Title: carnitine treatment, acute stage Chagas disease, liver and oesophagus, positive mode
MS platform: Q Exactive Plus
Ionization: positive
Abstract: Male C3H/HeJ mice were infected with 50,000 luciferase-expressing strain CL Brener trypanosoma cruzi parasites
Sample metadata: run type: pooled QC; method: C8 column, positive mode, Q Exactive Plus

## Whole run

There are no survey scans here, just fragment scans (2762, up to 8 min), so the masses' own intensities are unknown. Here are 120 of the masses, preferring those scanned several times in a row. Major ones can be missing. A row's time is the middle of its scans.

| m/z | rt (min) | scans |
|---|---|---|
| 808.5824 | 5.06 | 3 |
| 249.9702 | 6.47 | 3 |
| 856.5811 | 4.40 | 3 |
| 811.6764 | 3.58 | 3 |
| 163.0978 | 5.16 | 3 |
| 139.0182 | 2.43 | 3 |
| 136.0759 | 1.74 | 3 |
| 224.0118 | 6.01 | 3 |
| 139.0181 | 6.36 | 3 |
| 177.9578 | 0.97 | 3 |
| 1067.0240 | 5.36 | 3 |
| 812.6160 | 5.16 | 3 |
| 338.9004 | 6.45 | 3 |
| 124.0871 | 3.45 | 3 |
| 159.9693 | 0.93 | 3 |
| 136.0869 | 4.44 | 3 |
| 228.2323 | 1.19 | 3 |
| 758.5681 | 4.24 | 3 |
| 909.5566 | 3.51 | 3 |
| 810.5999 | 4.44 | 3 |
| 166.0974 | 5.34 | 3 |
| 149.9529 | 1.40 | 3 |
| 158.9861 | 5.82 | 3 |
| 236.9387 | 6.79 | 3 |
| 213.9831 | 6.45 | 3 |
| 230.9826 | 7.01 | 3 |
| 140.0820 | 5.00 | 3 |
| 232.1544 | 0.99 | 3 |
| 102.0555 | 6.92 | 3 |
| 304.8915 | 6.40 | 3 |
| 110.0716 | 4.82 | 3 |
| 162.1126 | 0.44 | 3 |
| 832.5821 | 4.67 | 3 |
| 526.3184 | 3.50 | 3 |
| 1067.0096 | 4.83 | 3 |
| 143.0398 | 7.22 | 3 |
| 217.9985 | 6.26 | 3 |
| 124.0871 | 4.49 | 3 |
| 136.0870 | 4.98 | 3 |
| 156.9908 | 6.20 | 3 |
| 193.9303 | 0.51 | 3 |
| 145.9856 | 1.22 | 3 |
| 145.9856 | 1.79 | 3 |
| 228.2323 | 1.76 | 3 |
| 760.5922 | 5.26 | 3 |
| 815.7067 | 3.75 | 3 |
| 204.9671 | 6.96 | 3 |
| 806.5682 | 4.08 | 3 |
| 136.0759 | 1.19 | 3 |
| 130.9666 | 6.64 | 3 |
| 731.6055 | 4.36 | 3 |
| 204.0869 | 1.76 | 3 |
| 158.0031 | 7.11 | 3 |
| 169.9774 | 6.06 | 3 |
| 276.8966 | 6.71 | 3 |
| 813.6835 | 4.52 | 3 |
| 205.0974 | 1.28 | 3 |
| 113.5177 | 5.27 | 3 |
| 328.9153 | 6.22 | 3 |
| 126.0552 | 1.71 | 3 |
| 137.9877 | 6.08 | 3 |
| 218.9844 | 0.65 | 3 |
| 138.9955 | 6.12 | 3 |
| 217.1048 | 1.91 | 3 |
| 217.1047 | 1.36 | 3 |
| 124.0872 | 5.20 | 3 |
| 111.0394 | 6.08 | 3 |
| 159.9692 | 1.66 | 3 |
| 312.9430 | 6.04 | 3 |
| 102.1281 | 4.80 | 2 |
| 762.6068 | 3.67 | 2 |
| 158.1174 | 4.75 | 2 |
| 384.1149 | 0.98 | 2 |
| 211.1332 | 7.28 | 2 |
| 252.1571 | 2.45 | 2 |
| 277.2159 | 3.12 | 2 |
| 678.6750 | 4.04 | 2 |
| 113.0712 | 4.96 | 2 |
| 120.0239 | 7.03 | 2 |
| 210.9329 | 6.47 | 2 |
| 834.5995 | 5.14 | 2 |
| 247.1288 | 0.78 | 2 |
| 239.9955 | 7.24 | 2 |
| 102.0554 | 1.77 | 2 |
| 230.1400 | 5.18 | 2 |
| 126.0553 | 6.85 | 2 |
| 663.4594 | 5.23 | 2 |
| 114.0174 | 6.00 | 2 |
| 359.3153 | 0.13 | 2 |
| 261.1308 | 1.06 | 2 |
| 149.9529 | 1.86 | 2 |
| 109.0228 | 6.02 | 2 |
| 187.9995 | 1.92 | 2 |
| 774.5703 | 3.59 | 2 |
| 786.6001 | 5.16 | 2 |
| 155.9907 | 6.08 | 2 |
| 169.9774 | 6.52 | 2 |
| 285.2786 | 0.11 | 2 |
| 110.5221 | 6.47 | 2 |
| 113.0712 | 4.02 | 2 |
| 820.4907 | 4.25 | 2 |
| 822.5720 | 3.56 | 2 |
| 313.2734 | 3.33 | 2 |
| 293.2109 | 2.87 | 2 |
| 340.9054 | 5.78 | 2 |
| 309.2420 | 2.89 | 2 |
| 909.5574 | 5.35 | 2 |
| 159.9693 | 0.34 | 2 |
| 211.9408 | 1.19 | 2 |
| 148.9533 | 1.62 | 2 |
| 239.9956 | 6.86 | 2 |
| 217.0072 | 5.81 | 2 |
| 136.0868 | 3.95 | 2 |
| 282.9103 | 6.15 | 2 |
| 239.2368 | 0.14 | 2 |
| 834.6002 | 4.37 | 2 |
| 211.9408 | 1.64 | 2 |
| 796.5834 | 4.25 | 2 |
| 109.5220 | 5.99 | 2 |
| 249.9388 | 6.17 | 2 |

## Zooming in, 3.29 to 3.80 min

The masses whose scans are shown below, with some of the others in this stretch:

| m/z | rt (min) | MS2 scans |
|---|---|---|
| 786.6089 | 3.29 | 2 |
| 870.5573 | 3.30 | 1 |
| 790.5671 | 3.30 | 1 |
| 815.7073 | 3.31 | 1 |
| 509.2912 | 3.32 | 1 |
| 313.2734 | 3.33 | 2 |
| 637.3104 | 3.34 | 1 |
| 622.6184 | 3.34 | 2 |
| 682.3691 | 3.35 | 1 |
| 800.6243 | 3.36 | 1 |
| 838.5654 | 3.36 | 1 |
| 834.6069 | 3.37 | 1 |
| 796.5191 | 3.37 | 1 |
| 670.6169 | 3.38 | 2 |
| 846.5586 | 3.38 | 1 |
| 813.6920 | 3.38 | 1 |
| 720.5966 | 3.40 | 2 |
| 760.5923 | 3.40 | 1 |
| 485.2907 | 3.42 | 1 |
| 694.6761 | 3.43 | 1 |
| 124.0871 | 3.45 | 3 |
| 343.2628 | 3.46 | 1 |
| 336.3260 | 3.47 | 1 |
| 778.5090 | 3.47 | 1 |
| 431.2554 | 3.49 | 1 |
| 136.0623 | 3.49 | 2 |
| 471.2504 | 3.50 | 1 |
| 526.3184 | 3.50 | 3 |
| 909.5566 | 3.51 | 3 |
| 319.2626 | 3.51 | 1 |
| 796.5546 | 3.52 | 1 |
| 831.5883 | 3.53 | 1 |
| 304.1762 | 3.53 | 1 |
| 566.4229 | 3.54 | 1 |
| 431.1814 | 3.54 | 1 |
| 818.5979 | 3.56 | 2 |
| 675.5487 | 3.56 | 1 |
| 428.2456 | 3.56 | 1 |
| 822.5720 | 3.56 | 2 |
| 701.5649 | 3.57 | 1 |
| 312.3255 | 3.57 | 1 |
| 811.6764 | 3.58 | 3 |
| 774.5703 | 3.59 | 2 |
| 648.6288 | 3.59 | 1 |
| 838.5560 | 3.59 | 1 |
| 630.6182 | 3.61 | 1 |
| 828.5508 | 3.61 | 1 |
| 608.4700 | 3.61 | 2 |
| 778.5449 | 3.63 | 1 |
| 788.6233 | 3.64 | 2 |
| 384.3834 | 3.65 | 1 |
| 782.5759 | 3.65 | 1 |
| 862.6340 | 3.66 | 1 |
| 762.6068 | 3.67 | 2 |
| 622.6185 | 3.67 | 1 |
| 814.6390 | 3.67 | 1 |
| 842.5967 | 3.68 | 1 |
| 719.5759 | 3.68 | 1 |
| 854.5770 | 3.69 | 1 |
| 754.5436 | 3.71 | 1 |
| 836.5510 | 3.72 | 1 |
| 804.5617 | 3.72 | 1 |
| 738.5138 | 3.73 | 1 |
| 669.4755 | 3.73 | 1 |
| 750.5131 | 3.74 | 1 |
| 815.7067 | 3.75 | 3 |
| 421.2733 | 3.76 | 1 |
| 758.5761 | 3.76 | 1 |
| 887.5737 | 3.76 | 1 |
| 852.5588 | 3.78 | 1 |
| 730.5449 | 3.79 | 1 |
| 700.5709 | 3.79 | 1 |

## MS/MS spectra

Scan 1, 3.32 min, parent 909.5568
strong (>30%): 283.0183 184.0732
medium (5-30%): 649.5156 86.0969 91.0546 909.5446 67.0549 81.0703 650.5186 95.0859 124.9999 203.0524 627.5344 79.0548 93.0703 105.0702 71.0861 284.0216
Fragments with one fitting formula: 105.0702 C8H9+, 95.0859 C7H11+, 93.0703 C7H9+, 91.0546 C7H7+, 86.0969 C5H12N+, 81.0703 C6H9+, 79.0548 C6H7+, 71.0861 C5H11+, 67.0549 C5H7+.

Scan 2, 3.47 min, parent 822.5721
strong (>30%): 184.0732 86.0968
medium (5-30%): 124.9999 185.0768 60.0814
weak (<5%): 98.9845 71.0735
Fragments with one fitting formula: 86.0968 C5H12N+, 60.0814 C3H10N+.

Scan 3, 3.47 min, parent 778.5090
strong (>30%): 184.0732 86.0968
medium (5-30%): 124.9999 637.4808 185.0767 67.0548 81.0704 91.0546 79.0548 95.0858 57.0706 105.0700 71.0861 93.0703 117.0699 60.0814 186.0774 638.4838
Fragments with one fitting formula: 117.0699 C9H9+, 105.0700 C8H9+, 95.0858 C7H11+, 93.0703 C7H9+, 91.0546 C7H7+, 86.0968 C5H12N+, 81.0704 C6H9+, 79.0548 C6H7+, 71.0861 C5H11+, 67.0548 C5H7+, 60.0814 C3H10N+, 57.0706 C4H9+.

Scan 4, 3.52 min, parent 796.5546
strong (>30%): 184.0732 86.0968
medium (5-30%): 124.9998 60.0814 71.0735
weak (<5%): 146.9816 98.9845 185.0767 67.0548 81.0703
Ion C44H79NO9P+, likely [M+H]+ of C44H78NO9P; structure open. Confidence 0.81. Likely class: Glycerophospholipids.
Annotated peaks:
  60.0814 C3H10N+
  86.0968 C5H12N+
  124.9998 C2H6O4P+
  184.0732 C5H15NO4P+

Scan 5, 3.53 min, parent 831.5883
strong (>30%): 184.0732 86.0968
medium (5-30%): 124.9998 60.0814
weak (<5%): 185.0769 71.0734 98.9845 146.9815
Fragments with one fitting formula: 86.0968 C5H12N+, 60.0814 C3H10N+.

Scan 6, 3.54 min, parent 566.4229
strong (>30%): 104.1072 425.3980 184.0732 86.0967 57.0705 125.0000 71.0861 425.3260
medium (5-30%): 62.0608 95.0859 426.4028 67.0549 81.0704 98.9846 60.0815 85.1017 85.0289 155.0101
Fragments with one fitting formula: 104.1072 C5H14NO+, 95.0859 C7H11+, 86.0967 C5H12N+, 85.1017 C6H13+, 85.0289 C4H5O2+, 81.0704 C6H9+, 71.0861 C5H11+, 67.0549 C5H7+, 62.0608 C2H8NO+, 60.0815 C3H10N+, 57.0705 C4H9+. Often a marker: 104.1072 (choline), 85.0289 (the acylcarnitine marker); isomers are possible.

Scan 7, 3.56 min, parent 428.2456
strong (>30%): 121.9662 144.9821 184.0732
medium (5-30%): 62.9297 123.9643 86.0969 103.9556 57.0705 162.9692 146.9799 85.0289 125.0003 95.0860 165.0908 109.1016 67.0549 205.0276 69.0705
Fragments with one fitting formula: 109.1016 C8H13+, 95.0860 C7H11+, 86.0969 C5H12N+, 85.0289 C4H5O2+, 69.0705 C5H9+, 67.0549 C5H7+, 57.0705 C4H9+.

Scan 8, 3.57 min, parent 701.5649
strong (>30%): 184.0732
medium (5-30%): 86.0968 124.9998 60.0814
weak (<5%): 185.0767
Fragments with one fitting formula: 86.0968 C5H12N+, 60.0814 C3H10N+.

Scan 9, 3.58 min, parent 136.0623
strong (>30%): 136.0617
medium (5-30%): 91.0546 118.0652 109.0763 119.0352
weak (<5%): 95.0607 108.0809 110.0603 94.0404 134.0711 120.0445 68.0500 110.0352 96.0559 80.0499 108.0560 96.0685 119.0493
Ion formula probably C5H6N5+.

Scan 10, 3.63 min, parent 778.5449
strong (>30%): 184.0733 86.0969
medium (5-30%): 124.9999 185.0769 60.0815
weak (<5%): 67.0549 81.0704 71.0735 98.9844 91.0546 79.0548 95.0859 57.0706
Fragments with one fitting formula: 86.0969 C5H12N+, 60.0815 C3H10N+.

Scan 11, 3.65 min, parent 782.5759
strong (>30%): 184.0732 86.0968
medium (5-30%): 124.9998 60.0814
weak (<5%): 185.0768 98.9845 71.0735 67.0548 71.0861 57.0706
Fragments with one fitting formula: 86.0968 C5H12N+, 60.0814 C3H10N+.

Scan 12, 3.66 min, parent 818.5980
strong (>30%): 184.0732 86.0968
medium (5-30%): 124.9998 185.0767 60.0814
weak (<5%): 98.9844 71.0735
Fragments with one fitting formula: 86.0968 C5H12N+, 60.0814 C3H10N+.

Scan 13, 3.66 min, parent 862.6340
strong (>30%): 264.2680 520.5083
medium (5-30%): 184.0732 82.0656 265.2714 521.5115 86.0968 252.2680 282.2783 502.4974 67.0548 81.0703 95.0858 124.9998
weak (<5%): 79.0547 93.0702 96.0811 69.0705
Ion C50H89NO8P+, likely [M+H]+ of C50H88NO8P; structure open. This scan alone may not settle the call. Confidence 0.87.
Annotated peaks:
  67.0548 C5H7+
  79.0547 C6H7+
  81.0703 C6H9+
  82.0656 C5H8N+
  86.0968 C5H12N+
  93.0702 C7H9+
  95.0858 C7H11+
  96.0811 C6H10N+
  124.9998 C2H6O4P+
  184.0732 C5H15NO4P+
  252.2680 C17H34N+
  264.2680 C18H34N+
  282.2783 C18H36NO+
  502.4974 C34H64NO+
  520.5083 C34H66NO2+

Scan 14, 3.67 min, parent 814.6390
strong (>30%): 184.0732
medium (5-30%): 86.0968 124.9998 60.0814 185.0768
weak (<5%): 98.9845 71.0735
Fragments with one fitting formula: 86.0968 C5H12N+, 60.0814 C3H10N+.

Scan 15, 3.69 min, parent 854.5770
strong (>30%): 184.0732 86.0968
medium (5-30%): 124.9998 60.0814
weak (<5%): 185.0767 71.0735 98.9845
Fragments with one fitting formula: 86.0968 C5H12N+, 60.0814 C3H10N+.

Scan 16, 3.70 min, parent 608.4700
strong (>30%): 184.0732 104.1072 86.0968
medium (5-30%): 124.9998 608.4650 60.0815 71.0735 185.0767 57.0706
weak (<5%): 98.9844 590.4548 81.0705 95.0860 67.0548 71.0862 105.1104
Likely the lipid LPC 24:0 (C32H66NO7P, [M+H]+). Confidence 0.72.
Annotated peaks:
  57.0706 C4H9+
  60.0815 C3H10N+
  81.0705 C6H9+
  86.0968 C5H12N+
  98.9844 H4O4P+
  104.1072 C5H14NO+
  124.9998 C2H6O4P+
  184.0732 C5H15NO4P+
  590.4548 C32H65NO6P+
  608.4650 C32H67NO7P+ (precursor)

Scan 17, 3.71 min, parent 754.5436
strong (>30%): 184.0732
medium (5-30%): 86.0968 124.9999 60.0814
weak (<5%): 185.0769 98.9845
Tentatively the lipid PC 34:4 (C42H76NO8P, [M+H]+). Confidence 0.65.
Annotated peaks:
  60.0814 C3H10N+
  86.0968 C5H12N+
  124.9999 C2H6O4P+
  184.0732 C5H15NO4P+

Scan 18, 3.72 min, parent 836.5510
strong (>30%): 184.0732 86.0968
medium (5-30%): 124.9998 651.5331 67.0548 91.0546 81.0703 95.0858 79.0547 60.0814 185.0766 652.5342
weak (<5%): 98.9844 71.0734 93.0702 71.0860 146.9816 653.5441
Fragments with one fitting formula: 95.0858 C7H11+, 91.0546 C7H7+, 86.0968 C5H12N+, 81.0703 C6H9+, 79.0547 C6H7+, 67.0548 C5H7+, 60.0814 C3H10N+.

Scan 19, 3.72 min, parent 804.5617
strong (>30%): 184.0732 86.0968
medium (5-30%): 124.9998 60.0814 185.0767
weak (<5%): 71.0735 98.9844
Fragments with one fitting formula: 86.0968 C5H12N+, 60.0814 C3H10N+.

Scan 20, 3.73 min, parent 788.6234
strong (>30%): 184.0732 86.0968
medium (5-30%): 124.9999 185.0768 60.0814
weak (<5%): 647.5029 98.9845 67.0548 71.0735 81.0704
Fragments with one fitting formula: 86.0968 C5H12N+, 60.0814 C3H10N+.

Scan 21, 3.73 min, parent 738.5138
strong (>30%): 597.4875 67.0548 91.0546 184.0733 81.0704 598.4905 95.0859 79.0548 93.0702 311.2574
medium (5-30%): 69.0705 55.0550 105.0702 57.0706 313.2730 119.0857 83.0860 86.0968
Formula candidates: C41H72NO10+, score 0.52. Top candidate: [M+H]+ of C41H71NO10. If C41H72NO10+: peaks explained: 597.4875 C39H65O4+, 313.2730 C19H37O3+, 311.2574 C19H35O3+, 119.0857 C9H11+, 105.0702 C8H9+, 95.0859 C7H11+, 93.0702 C7H9+, 91.0546 C7H7+, 86.0968 C5H12N+, 83.0860 C6H11+, 81.0704 C6H9+, 79.0548 C6H7+, 69.0705 C5H9+, 67.0548 C5H7+, 57.0706 C4H9+, 55.0550 C4H7+.

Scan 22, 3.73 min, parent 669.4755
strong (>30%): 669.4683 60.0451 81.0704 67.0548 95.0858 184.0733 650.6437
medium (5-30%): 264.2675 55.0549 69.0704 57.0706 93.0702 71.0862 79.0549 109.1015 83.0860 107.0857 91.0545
Fragments with one fitting formula: 109.1015 C8H13+, 107.0857 C8H11+, 95.0858 C7H11+, 93.0702 C7H9+, 91.0545 C7H7+, 83.0860 C6H11+, 81.0704 C6H9+, 79.0549 C6H7+, 71.0862 C5H11+, 69.0704 C5H9+, 67.0548 C5H7+, 60.0451 C2H6NO+, 57.0706 C4H9+, 55.0549 C4H7+. Often a marker: 91.0545 (benzyl or tropylium); isomers are possible.

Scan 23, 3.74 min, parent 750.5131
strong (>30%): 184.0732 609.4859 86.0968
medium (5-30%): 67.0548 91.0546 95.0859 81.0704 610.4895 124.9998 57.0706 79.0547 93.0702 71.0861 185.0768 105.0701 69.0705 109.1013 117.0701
Fragments with one fitting formula: 117.0701 C9H9+, 109.1013 C8H13+, 105.0701 C8H9+, 95.0859 C7H11+, 93.0702 C7H9+, 91.0546 C7H7+, 86.0968 C5H12N+, 81.0704 C6H9+, 79.0547 C6H7+, 71.0861 C5H11+, 69.0705 C5H9+, 67.0548 C5H7+, 57.0706 C4H9+. Often a marker: 91.0546 (benzyl or tropylium); isomers are possible.

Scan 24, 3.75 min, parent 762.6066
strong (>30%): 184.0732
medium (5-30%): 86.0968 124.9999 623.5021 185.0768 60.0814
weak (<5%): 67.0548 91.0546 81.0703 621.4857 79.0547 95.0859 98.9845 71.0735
Fragments with one fitting formula: 86.0968 C5H12N+, 60.0814 C3H10N+.

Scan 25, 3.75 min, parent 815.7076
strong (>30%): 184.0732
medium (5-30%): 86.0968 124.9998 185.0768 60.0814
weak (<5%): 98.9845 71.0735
Fragments with one fitting formula: 86.0968 C5H12N+, 60.0814 C3H10N+.

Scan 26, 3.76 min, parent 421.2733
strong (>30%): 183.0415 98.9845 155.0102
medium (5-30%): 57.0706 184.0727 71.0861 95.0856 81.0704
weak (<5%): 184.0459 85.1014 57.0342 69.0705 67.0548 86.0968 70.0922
Ion formula probably C21H42O6P+. Confidence 0.58.
Annotated peaks:
  57.0342 C3H5O+
  57.0706 C4H9+
  71.0861 C5H11+
  81.0704 C6H9+
  85.1014 C6H13+
  95.0856 C7H11+
  98.9845 H4O4P+
  155.0102 C3H8O5P+
  183.0415 C5H12O5P+

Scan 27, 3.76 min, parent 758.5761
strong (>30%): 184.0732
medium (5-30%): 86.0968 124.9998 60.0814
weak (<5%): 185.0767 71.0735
Fragments with one fitting formula: 86.0968 C5H12N+, 60.0814 C3H10N+.

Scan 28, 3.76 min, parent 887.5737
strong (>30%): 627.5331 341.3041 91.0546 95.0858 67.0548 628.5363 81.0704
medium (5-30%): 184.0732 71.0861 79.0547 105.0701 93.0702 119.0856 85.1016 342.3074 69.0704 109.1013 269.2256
Fragments with one fitting formula: 119.0856 C9H11+, 109.1013 C8H13+, 105.0701 C8H9+, 95.0858 C7H11+, 93.0702 C7H9+, 91.0546 C7H7+, 85.1016 C6H13+, 81.0704 C6H9+, 79.0547 C6H7+, 71.0861 C5H11+, 69.0704 C5H9+, 67.0548 C5H7+. Often a marker: 91.0546 (benzyl or tropylium); isomers are possible.

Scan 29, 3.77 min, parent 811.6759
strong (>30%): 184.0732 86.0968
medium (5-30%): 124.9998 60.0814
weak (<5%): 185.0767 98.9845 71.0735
Fragments with one fitting formula: 86.0968 C5H12N+, 60.0814 C3H10N+.

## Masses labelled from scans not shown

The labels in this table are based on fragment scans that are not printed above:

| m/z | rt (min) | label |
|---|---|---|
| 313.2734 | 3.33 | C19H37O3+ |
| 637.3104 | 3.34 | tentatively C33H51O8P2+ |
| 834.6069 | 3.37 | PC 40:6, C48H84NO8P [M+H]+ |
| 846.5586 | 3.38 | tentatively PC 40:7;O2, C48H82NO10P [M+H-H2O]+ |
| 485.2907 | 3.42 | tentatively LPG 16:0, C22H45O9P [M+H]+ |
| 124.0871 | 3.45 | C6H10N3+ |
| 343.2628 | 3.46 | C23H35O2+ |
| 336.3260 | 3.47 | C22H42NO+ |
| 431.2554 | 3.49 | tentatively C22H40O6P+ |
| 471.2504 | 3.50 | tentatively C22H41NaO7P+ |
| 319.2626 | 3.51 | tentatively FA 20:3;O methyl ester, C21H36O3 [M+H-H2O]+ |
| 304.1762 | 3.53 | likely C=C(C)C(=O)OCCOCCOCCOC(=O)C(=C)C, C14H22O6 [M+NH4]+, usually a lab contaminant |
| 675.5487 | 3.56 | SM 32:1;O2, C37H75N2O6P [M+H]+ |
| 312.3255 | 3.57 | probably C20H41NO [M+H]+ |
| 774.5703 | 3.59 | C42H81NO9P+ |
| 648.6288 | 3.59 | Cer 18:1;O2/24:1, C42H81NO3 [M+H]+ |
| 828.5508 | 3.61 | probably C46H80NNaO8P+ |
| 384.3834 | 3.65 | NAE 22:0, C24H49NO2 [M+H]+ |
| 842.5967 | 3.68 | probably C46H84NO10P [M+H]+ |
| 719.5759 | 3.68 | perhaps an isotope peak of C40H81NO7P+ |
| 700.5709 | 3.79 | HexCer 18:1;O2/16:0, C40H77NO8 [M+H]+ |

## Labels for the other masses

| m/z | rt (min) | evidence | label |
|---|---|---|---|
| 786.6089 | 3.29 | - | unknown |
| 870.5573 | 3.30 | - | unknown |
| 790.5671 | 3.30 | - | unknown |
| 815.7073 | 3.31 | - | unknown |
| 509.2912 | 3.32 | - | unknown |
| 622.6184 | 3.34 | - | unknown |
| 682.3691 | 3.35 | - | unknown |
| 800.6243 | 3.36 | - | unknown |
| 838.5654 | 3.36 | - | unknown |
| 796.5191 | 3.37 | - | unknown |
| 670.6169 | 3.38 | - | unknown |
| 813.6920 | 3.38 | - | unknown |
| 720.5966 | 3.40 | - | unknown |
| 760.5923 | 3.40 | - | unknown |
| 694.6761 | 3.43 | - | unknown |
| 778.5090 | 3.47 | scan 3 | unknown |
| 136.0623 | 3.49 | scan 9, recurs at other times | tentatively C5H6N5+ (perhaps background, or a peak's tail) |
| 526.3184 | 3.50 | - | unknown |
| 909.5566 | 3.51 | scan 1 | unknown |
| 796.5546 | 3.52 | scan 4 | probably C44H78NO9P [M+H]+ |
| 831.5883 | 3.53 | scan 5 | unknown |
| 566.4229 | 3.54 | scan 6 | unknown |
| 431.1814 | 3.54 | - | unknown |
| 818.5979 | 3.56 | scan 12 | unknown |
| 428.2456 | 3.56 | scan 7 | unknown |
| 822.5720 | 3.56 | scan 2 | unknown |
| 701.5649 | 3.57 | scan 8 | unknown |
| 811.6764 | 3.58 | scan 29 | unknown |
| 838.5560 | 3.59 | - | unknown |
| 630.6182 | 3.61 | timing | probably [M+H-H2O]+ of the molecule that gives 648.6288 (Cer 18:1;O2/24:1) |
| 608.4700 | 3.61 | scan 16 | likely LPC 24:0, C32H66NO7P [M+H]+ |
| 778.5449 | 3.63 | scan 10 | unknown |
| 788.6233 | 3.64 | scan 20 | unknown |
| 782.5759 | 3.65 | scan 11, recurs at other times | unknown (perhaps background, or a peak's tail) |
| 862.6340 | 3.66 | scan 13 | probably C50H88NO8P [M+H]+ |
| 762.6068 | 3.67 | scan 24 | unknown |
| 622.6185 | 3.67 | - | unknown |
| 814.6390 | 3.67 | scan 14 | unknown |
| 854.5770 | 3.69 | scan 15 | unknown |
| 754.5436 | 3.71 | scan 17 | tentatively PC 34:4, C42H76NO8P [M+H]+ |
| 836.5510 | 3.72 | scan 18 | unknown |
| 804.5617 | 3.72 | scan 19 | unknown |
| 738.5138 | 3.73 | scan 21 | unknown |
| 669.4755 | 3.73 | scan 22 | unknown |
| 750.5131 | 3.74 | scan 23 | unknown |
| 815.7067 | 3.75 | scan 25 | unknown |
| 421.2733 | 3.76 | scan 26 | tentatively C21H42O6P+ |
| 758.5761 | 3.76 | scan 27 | unknown |
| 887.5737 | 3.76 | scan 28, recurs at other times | unknown (perhaps background, or a peak's tail) |
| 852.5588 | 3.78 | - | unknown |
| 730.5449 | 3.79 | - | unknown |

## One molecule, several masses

- At 3.59 min, 2 masses probably come from one molecule, Cer 18:1;O2/24:1 (C42H81NO3): 648.6288 [M+H]+ and 630.6182 [M+H-H2O]+.